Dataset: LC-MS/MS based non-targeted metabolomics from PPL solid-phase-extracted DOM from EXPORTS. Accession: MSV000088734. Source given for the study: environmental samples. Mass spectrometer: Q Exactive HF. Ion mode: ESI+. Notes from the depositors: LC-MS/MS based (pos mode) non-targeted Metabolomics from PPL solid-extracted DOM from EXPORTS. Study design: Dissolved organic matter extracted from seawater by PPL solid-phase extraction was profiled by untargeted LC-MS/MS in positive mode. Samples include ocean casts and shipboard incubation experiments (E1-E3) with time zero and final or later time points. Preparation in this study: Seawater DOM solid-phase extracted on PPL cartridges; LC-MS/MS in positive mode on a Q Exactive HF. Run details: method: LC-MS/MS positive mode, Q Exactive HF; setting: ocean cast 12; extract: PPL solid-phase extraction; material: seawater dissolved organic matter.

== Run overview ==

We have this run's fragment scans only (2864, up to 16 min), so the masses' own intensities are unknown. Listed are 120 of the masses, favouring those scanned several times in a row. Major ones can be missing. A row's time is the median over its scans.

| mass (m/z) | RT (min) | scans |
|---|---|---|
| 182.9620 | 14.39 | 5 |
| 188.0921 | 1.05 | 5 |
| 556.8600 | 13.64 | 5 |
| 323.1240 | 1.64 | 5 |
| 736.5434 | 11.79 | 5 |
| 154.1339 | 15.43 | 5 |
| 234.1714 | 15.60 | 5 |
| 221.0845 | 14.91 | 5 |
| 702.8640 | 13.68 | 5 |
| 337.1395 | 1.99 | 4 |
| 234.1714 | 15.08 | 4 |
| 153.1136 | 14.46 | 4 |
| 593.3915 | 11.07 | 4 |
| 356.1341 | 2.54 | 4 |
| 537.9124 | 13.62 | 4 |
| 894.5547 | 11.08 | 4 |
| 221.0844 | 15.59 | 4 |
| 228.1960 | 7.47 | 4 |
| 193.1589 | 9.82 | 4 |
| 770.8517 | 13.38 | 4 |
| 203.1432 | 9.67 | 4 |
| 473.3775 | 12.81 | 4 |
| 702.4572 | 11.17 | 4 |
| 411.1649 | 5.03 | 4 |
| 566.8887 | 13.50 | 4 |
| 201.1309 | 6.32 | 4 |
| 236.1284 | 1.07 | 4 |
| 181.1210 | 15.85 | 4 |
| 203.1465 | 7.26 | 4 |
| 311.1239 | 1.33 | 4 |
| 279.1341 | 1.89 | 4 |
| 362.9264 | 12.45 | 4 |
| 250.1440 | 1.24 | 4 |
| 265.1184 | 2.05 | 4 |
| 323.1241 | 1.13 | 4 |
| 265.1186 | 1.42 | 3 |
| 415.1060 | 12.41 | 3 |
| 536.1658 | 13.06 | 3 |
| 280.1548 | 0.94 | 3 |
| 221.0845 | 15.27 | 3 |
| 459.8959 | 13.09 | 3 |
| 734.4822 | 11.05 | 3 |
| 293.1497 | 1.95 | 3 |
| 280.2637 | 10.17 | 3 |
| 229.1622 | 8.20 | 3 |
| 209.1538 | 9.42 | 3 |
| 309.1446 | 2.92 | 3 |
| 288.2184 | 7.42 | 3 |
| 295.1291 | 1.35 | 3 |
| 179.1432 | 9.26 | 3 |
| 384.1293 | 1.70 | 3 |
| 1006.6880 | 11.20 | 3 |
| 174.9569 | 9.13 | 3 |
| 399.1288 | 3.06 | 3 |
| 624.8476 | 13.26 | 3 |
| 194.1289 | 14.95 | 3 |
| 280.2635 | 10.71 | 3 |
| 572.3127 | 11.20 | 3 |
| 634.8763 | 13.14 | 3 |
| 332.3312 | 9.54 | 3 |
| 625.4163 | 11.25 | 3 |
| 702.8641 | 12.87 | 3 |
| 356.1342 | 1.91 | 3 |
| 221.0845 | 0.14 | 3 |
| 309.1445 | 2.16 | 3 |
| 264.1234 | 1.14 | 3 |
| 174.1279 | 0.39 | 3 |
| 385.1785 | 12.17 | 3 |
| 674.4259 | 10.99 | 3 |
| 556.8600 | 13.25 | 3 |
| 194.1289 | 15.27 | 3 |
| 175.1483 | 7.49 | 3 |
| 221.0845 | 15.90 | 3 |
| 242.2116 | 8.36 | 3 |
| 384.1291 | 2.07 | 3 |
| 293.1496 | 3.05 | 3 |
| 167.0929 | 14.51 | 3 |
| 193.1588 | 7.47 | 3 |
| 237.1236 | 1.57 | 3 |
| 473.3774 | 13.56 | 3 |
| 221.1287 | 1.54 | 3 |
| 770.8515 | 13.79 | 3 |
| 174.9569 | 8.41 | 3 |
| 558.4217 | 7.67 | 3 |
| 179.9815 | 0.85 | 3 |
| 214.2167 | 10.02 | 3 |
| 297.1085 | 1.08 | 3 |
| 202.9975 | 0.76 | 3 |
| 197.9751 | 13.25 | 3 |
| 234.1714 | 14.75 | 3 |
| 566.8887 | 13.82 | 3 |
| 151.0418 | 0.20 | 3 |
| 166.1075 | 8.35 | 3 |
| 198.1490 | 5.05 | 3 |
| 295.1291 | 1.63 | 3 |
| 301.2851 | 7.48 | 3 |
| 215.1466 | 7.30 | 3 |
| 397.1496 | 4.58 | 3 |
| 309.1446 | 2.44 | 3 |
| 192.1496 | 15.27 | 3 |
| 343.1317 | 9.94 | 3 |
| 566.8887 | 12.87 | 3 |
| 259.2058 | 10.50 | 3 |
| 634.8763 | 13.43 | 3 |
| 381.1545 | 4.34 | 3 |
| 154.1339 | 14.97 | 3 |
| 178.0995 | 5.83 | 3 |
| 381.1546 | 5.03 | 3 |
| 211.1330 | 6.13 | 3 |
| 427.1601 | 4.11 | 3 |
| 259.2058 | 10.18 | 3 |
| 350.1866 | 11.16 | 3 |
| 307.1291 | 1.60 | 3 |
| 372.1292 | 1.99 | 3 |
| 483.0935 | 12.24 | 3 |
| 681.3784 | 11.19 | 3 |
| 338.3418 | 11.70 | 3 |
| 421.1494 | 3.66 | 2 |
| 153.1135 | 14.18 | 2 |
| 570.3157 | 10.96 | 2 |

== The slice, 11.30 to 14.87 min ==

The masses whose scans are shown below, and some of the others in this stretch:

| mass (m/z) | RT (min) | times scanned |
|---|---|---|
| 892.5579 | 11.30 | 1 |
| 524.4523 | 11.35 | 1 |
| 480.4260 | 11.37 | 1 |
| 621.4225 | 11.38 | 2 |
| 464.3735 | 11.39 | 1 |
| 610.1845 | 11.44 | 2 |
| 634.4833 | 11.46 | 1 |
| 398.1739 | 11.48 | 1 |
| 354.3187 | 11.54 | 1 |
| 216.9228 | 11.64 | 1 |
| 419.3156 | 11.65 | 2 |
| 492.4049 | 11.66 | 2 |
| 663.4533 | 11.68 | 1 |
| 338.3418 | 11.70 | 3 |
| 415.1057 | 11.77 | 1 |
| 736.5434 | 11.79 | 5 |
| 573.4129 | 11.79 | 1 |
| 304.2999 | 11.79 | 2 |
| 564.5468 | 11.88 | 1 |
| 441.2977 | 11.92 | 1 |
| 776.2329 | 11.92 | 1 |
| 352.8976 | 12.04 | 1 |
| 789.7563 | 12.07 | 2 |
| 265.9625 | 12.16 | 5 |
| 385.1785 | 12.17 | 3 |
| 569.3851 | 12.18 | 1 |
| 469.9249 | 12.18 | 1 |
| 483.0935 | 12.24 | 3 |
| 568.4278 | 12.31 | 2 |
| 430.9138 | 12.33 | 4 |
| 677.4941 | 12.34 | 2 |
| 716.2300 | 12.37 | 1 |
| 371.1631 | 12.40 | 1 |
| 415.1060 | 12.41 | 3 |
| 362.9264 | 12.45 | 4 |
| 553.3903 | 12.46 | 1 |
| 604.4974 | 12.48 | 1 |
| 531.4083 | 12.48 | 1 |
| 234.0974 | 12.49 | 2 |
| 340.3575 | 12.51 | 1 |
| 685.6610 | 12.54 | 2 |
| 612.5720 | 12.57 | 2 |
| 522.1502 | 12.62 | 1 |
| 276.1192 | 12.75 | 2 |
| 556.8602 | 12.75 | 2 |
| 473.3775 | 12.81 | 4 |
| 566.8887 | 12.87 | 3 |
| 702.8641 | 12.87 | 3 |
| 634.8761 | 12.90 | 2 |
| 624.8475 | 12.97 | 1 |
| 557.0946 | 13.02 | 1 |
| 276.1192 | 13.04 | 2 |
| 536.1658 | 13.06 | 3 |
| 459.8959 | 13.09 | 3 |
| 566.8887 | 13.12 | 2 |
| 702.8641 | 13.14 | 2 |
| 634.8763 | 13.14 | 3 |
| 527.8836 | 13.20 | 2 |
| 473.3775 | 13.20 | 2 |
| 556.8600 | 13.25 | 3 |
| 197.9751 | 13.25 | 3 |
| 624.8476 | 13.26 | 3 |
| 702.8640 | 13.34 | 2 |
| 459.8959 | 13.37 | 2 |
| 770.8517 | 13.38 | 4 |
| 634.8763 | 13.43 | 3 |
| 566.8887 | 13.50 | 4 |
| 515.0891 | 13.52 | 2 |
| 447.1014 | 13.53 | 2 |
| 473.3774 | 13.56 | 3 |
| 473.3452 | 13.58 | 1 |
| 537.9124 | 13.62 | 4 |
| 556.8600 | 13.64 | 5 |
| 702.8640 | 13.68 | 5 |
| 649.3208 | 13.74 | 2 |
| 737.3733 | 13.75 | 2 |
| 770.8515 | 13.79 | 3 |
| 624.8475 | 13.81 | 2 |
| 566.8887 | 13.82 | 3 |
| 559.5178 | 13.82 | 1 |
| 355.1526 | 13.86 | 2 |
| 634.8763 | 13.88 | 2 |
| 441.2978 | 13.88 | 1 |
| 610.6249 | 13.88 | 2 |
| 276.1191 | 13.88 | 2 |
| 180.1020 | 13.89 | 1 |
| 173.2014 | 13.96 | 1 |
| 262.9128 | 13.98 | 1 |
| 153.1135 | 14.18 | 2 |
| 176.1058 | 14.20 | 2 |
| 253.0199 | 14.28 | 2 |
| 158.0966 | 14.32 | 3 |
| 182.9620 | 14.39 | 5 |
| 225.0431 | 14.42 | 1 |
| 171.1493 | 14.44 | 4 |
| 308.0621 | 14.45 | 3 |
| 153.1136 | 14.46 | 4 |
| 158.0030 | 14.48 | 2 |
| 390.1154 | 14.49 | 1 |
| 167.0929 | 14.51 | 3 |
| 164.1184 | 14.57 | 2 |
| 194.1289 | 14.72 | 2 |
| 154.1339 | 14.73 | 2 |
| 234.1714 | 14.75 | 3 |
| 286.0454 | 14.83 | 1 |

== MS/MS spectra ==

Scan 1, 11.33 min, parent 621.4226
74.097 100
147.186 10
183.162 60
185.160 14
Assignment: By mass alone: 74.097 C4H12N+. Tentative formulas, best first: C33H57N4O7+ 0.10. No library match.

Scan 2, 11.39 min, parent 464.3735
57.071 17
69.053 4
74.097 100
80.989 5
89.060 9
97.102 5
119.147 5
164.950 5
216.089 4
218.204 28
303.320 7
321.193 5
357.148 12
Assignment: Ion formula probably C28H50NO4+. Confidence 0.61.
Fragment ions:
- 57.071: C4H9+
- 74.097: C4H12N+
- 97.102: C7H13+
- 218.204: C16H26+•

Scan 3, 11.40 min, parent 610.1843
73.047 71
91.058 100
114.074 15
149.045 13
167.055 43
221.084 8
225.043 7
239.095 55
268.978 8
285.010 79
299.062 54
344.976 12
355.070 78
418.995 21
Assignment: Likely siloxane background ion. Confidence 0.95.

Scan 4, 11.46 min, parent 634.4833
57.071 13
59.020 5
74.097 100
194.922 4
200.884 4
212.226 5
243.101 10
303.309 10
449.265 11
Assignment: By mass alone: 74.097 C4H12N+. Tentative formulas, best first: C41H64NO4+ 0.16. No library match.

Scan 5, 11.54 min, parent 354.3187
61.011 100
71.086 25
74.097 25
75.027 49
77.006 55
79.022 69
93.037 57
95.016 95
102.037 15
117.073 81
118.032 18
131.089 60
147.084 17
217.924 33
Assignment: By mass alone: 74.097 C4H12N+, 71.086 C5H11+. No formula scored well. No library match.

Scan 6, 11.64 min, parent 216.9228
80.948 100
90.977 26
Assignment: Likely salt cluster ion: C2H2O4ClNa4+. Confidence 0.97.

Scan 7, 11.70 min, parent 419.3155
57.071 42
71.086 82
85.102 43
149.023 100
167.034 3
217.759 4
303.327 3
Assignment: C26H43O4+; most likely C26H42O4 as [M+H]+. No structure assigned. Confidence 0.98.
Fragment ions:
- 57.071: C4H9+
- 71.086: C5H11+
- 85.102: C6H13+
- 149.023: C8H5O3+

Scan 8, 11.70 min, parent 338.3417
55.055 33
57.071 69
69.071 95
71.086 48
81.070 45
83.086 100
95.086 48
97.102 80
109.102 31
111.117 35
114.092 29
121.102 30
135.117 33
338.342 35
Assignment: C22H44NO+; most likely C22H43NO as [M+H]+. No structure assigned. Confidence 0.94.
Fragment ions:
- 55.055: C4H7+
- 57.071: C4H9+
- 69.071: C5H9+
- 71.086: C5H11+
- 81.070: C6H9+
- 83.086: C6H11+
- 95.086: C7H11+
- 97.102: C7H13+
- 109.102: C8H13+
- 111.117: C8H15+
- 114.092: C6H12NO+
- 121.102: C9H13+
- 135.117: C10H15+
- 338.342: precursor

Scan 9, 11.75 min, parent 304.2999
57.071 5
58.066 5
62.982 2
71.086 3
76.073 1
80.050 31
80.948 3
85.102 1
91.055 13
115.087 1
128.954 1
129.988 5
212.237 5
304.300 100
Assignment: [M]+ of C21H38N; probably Benzododecinium, CCCCCCCCCCCC[N+](C)(C)Cc1ccccc1 or a near isomer. Confidence 0.71.
Fragment ions:
- 57.071: C4H9+
- 58.066: C3H8N+
- 71.086: C5H11+
- 80.050: C5H6N+
- 85.102: C6H13+
- 91.055: C7H7+
- 212.237: C14H30N+ (C7H8 lost)
- 304.300: precursor

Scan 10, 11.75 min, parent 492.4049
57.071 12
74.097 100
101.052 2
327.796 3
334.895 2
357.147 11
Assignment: Ion formula probably C30H54NO4+. A better scan would help confirm this. Confidence 0.72.
Fragment ions:
- 57.071: C4H9+

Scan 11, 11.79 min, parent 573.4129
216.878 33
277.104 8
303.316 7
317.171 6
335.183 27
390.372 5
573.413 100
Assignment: Ion formula probably C30H62KO7+. Another ion of the same compound would help confirm this.

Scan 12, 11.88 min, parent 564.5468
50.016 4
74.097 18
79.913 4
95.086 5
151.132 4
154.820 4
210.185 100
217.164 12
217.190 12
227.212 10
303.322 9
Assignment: By mass alone: 95.086 C7H11+, 74.097 C4H12N+. Tentative formulas, best first: C35H70N3O2+ 0.25. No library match.

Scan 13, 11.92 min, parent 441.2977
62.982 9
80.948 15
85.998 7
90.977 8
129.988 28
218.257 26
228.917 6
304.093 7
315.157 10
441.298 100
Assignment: Ion formula probably C26H42NaO4+. A better scan would help confirm this.

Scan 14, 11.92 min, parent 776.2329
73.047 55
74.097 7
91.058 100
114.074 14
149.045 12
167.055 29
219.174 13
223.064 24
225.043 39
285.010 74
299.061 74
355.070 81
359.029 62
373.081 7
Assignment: Likely siloxane background ion. Confidence 0.95.

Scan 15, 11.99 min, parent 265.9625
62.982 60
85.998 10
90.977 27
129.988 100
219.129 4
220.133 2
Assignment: Likely inorganic or metal-containing ion. Confidence 0.80.

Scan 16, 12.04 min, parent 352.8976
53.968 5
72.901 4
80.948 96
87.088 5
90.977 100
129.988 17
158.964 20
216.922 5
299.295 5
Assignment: Likely inorganic or metal-containing ion. Confidence 0.80.

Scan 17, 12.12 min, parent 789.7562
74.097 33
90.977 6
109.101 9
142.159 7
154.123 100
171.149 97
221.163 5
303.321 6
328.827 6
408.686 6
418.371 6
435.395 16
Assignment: By mass alone: 171.149 C9H19N2O+, 154.123 C9H16NO+, 142.159 C9H20N+, 109.101 C8H13+, 74.097 C4H12N+. No formula scored well. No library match.

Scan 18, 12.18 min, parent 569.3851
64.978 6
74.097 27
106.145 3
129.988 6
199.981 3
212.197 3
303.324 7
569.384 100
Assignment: Ion formula probably C30H58NaO6S+. Another ion of the same compound would help confirm this.

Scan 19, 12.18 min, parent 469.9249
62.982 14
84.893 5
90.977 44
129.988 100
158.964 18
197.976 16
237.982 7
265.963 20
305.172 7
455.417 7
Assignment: Likely inorganic or metal-containing ion. Confidence 0.80.

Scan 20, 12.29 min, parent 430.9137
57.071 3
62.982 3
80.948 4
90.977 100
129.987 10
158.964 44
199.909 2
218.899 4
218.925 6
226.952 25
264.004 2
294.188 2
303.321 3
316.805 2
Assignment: Likely salt cluster ion. Confidence 0.84.

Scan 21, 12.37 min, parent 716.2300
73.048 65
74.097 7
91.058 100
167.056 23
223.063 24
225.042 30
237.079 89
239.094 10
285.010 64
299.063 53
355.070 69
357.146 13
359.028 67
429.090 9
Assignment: Likely siloxane background ion. Confidence 0.95.

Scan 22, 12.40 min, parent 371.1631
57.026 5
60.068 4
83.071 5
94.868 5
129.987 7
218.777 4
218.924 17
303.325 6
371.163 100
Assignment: Likely siloxane background ion. A better scan would help confirm this. Confidence 0.93.

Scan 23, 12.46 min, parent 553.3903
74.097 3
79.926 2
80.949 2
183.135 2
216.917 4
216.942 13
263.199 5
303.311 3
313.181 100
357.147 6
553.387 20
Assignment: The ion is C30H58NaO5S+. Another ion of the same compound would help confirm this.

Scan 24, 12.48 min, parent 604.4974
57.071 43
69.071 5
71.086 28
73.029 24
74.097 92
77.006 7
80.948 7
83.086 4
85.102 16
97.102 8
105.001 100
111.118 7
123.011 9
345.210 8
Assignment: Ion formula probably C34H70NO5S+. Confidence 0.64.
Fragment ions:
- 57.071: C4H9+
- 69.071: C5H9+
- 71.086: C5H11+
- 73.029: C3H5O2+
- 77.006: C2H5OS+
- 83.086: C6H11+
- 85.102: C6H13+
- 97.102: C7H13+
- 105.001: C3H5O2S+
- 111.118: C8H15+
- 123.011: C3H7O3S+

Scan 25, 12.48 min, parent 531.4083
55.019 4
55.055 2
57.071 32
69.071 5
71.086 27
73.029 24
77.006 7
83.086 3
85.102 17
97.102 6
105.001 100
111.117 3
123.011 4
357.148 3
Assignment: [M+H]+ of C30H58O5S; probably CCCCCCCCCCCCOC(=O)CCSCCC(=O)OCCCCCCC(O)CCCCC or a near isomer. Confidence 0.87.
Fragment ions:
- 57.071: C4H9+
- 69.071: C5H9+
- 71.086: C5H11+
- 73.029: C3H5O2+
- 77.006: C2H5OS+
- 85.102: C6H13+
- 97.102: C7H13+
- 105.001: C3H5O2S+
- 123.011: C3H7O3S+

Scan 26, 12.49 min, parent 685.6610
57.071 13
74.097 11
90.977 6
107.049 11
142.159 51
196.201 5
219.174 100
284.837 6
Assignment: By mass alone: 142.159 C9H20N+, 107.049 C7H7O+, 74.097 C4H12N+. No formula scored well. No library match.

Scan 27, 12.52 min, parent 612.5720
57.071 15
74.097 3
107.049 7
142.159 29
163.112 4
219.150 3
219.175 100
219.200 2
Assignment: Level 4: C41H74NO2+.
Fragment ions:
- 57.071: C4H9+
- 107.049: C7H7O+
- 142.159: C9H20N+
- 219.175: C15H23O+

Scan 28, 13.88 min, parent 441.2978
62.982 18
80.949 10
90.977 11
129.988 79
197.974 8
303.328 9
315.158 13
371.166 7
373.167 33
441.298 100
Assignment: The ion is C26H42NaO4+. Another ion of the same compound would help confirm this. Much of the strong signal is not assigned to this ion.

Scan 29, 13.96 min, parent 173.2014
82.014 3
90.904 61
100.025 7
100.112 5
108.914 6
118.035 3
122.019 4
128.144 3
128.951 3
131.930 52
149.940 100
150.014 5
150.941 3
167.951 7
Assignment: Ion formula probably C10H25N2+. This spectrum alone may not be enough to confirm it. Much of the strong signal is not assigned to this ion.

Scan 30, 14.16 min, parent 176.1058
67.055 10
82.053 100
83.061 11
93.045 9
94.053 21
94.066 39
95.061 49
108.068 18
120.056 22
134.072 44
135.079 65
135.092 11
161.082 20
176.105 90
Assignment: By mass alone: 161.082 C8H9N4+, 135.092 C8H11N2+, 134.072 C7H8N3+, 120.056 C6H6N3+, 94.066 C6H8N+. No formula scored well. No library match.

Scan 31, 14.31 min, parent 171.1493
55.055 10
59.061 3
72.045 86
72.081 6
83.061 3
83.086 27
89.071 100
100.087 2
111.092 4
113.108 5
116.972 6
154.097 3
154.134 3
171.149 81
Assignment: C9H19N2O+; most likely C9H18N2O as [M+H]+. No structure assigned. Confidence 0.90.
Structure candidates for C9H18N2O [M+H]+, most likely first:
- 3-Cyclohexyl-1,1-dimethylurea, CN(C)C(=O)NC1CCCCC1 0.14
- other 0.86
Fragment ions:
- 55.055: C4H7+
- 72.045: C3H6NO+ (C6H13N lost)
- 72.081: C4H10N+ (C5H9NO lost)
- 83.086: C6H11+ (C3H8N2O lost)
- 89.071: C3H9N2O+ (C6H10 lost)
- 111.092: C6H11N2+ (C3H8O lost)
- 113.108: C6H13N2+ (C3H6O lost)
- 171.149: precursor

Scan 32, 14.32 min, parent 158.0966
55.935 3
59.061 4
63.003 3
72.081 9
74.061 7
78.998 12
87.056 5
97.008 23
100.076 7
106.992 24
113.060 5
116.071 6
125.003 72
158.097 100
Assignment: No formula scored well. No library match.

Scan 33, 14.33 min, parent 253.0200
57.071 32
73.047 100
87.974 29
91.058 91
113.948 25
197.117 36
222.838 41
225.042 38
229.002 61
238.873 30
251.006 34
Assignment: Likely iron adduct ion: FeC7H17O4S+. Confidence 0.92.

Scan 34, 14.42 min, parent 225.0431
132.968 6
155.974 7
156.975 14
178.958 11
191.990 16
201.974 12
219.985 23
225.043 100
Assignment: Likely inorganic or metal-containing ion. Confidence 0.80.

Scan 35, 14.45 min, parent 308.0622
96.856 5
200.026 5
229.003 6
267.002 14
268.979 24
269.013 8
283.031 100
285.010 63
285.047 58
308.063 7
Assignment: Likely metal adduct ion. Confidence 0.62.

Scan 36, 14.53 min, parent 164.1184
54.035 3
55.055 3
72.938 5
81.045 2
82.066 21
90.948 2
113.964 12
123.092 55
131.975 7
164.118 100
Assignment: The ion is C9H14N3+. A better scan would help confirm this. Confidence 0.98.
Fragment ions:
- 54.035: C3H4N+
- 55.055: C4H7+
- 82.066: C5H8N+ (C4H6N2 lost)
- 123.092: C7H11N2+ (C2H3N lost)
- 164.118: precursor

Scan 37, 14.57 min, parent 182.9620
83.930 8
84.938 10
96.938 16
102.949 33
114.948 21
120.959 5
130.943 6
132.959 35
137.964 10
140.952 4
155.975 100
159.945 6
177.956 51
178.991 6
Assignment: Likely inorganic or metal-containing ion. Confidence 0.80.

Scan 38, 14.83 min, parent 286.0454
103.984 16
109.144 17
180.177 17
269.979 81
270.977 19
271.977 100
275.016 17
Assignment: Likely inorganic or metal-containing ion. A better scan would help confirm this. Confidence 0.78.

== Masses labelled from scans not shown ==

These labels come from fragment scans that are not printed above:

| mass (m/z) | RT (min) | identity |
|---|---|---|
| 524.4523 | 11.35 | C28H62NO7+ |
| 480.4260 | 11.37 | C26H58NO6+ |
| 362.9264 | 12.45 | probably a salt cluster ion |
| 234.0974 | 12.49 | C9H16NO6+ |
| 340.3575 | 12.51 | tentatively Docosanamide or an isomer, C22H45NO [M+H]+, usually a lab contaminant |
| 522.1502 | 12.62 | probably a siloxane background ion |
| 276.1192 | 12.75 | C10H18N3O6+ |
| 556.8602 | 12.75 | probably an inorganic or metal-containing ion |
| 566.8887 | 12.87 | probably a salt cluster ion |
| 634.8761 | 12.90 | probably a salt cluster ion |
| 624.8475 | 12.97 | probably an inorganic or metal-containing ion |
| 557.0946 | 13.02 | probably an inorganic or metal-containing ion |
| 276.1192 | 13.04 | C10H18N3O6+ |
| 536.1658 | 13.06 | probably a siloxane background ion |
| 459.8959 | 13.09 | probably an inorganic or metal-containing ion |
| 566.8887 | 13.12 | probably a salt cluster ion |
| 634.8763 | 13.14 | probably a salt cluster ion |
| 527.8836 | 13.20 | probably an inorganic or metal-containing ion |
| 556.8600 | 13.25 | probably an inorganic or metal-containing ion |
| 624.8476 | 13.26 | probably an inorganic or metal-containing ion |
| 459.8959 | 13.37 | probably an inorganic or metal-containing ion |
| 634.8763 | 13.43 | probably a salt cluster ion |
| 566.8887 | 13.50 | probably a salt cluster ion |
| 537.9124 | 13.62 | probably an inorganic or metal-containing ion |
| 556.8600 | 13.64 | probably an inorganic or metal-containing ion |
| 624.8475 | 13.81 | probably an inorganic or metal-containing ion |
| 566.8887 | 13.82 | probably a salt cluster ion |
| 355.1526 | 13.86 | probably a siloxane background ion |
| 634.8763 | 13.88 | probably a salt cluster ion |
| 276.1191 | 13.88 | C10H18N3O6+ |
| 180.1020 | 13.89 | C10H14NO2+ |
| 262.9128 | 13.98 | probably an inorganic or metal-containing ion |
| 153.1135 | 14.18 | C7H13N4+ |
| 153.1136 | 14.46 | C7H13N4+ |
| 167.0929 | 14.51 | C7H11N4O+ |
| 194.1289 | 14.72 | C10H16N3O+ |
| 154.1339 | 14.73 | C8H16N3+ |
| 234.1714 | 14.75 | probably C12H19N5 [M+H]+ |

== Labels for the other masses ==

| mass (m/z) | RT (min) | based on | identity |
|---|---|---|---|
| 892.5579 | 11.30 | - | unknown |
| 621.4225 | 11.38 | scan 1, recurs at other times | unknown (perhaps background, or a peak's tail) |
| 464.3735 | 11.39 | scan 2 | tentatively C28H50NO4+ |
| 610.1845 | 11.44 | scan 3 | probably a siloxane background ion |
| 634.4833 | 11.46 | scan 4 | unknown |
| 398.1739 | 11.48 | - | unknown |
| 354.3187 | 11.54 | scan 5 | unknown |
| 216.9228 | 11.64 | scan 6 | probably a salt cluster ion |
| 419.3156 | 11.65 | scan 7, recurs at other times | probably C26H42O4 [M+H]+ (perhaps background, or a peak's tail) |
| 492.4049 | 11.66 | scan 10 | tentatively C30H54NO4+ |
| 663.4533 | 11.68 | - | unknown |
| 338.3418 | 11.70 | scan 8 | probably C22H43NO [M+H]+ |
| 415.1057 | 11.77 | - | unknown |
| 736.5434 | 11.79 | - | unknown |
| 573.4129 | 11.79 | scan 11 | tentatively C30H62KO7+ |
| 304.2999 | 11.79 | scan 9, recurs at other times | likely Benzododecinium or an isomer, C21H38N [M]+, usually a lab contaminant (perhaps background, or a peak's tail) |
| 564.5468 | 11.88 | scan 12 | unknown |
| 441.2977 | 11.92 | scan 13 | tentatively C26H42NaO4+ |
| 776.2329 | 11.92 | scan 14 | probably a siloxane background ion |
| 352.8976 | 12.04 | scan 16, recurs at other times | probably an inorganic or metal-containing ion (perhaps background, or a peak's tail) |
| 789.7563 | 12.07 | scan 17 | unknown |
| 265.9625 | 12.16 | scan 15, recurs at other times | probably an inorganic or metal-containing ion (perhaps background, or a peak's tail) |
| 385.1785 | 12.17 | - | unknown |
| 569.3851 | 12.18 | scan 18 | tentatively C30H58NaO6S+ |
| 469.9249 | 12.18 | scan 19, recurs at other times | probably an inorganic or metal-containing ion (perhaps background, or a peak's tail) |
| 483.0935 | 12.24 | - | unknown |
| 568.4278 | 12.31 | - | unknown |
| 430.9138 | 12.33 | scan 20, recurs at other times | probably a salt cluster ion (perhaps background, or a peak's tail) |
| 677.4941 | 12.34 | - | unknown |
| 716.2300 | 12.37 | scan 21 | probably a siloxane background ion |
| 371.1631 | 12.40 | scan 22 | probably a siloxane background ion |
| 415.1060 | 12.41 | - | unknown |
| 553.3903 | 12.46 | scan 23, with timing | probably [M+Na]+ of the molecule that gives 531.4083 (likely CCCCCCCCCCCCOC(=O)CCSCCC(=O)OCCCCCCC(O)CCCCC or an isomer), usually a lab contaminant |
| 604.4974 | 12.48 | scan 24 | tentatively C34H70NO5S+ |
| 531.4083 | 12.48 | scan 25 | likely CCCCCCCCCCCCOC(=O)CCSCCC(=O)OCCCCCCC(O)CCCCC or an isomer, C30H58O5S [M+H]+, usually a lab contaminant |
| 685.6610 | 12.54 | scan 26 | unknown |
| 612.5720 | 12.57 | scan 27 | C41H74NO2+ |
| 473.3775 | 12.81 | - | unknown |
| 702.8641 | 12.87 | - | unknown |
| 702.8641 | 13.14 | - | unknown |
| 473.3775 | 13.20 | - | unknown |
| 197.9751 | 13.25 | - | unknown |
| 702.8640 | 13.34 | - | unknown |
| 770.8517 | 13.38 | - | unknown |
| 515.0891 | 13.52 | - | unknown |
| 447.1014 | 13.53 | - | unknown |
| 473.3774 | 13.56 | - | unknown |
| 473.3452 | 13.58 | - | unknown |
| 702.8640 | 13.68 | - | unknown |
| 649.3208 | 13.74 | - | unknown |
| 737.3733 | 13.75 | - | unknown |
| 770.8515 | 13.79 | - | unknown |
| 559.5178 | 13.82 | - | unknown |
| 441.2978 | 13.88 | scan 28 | probably C26H42NaO4+ (the spectrum may be mixed) |
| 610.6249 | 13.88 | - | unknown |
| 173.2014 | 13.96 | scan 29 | tentatively C10H25N2+ (the spectrum may be mixed) |
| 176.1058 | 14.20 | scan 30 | unknown |
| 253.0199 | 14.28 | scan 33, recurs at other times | probably an iron adduct ion (perhaps background, or a peak's tail) |
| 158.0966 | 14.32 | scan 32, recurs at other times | unknown (perhaps background, or a peak's tail) |
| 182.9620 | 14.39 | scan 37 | probably an inorganic or metal-containing ion |
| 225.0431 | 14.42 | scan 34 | probably an inorganic or metal-containing ion |
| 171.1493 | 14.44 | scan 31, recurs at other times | probably C9H18N2O [M+H]+ (perhaps background, or a peak's tail) |
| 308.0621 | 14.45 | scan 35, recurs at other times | probably a metal adduct ion (perhaps background, or a peak's tail) |
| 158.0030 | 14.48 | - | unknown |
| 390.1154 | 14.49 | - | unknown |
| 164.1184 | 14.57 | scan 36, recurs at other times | probably C9H14N3+ (perhaps background, or a peak's tail) |
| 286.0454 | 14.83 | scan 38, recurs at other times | probably an inorganic or metal-containing ion (perhaps background, or a peak's tail) |

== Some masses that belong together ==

- At 12.48 min, 2 masses probably come from one molecule, likely CCCCCCCCCCCCOC(=O)CCSCCC(=O)OCCCCCCC(O)CCCCC or an isomer (C30H58O5S), usually a lab contaminant: 531.4083 [M+H]+ and 553.3903 [M+Na]+.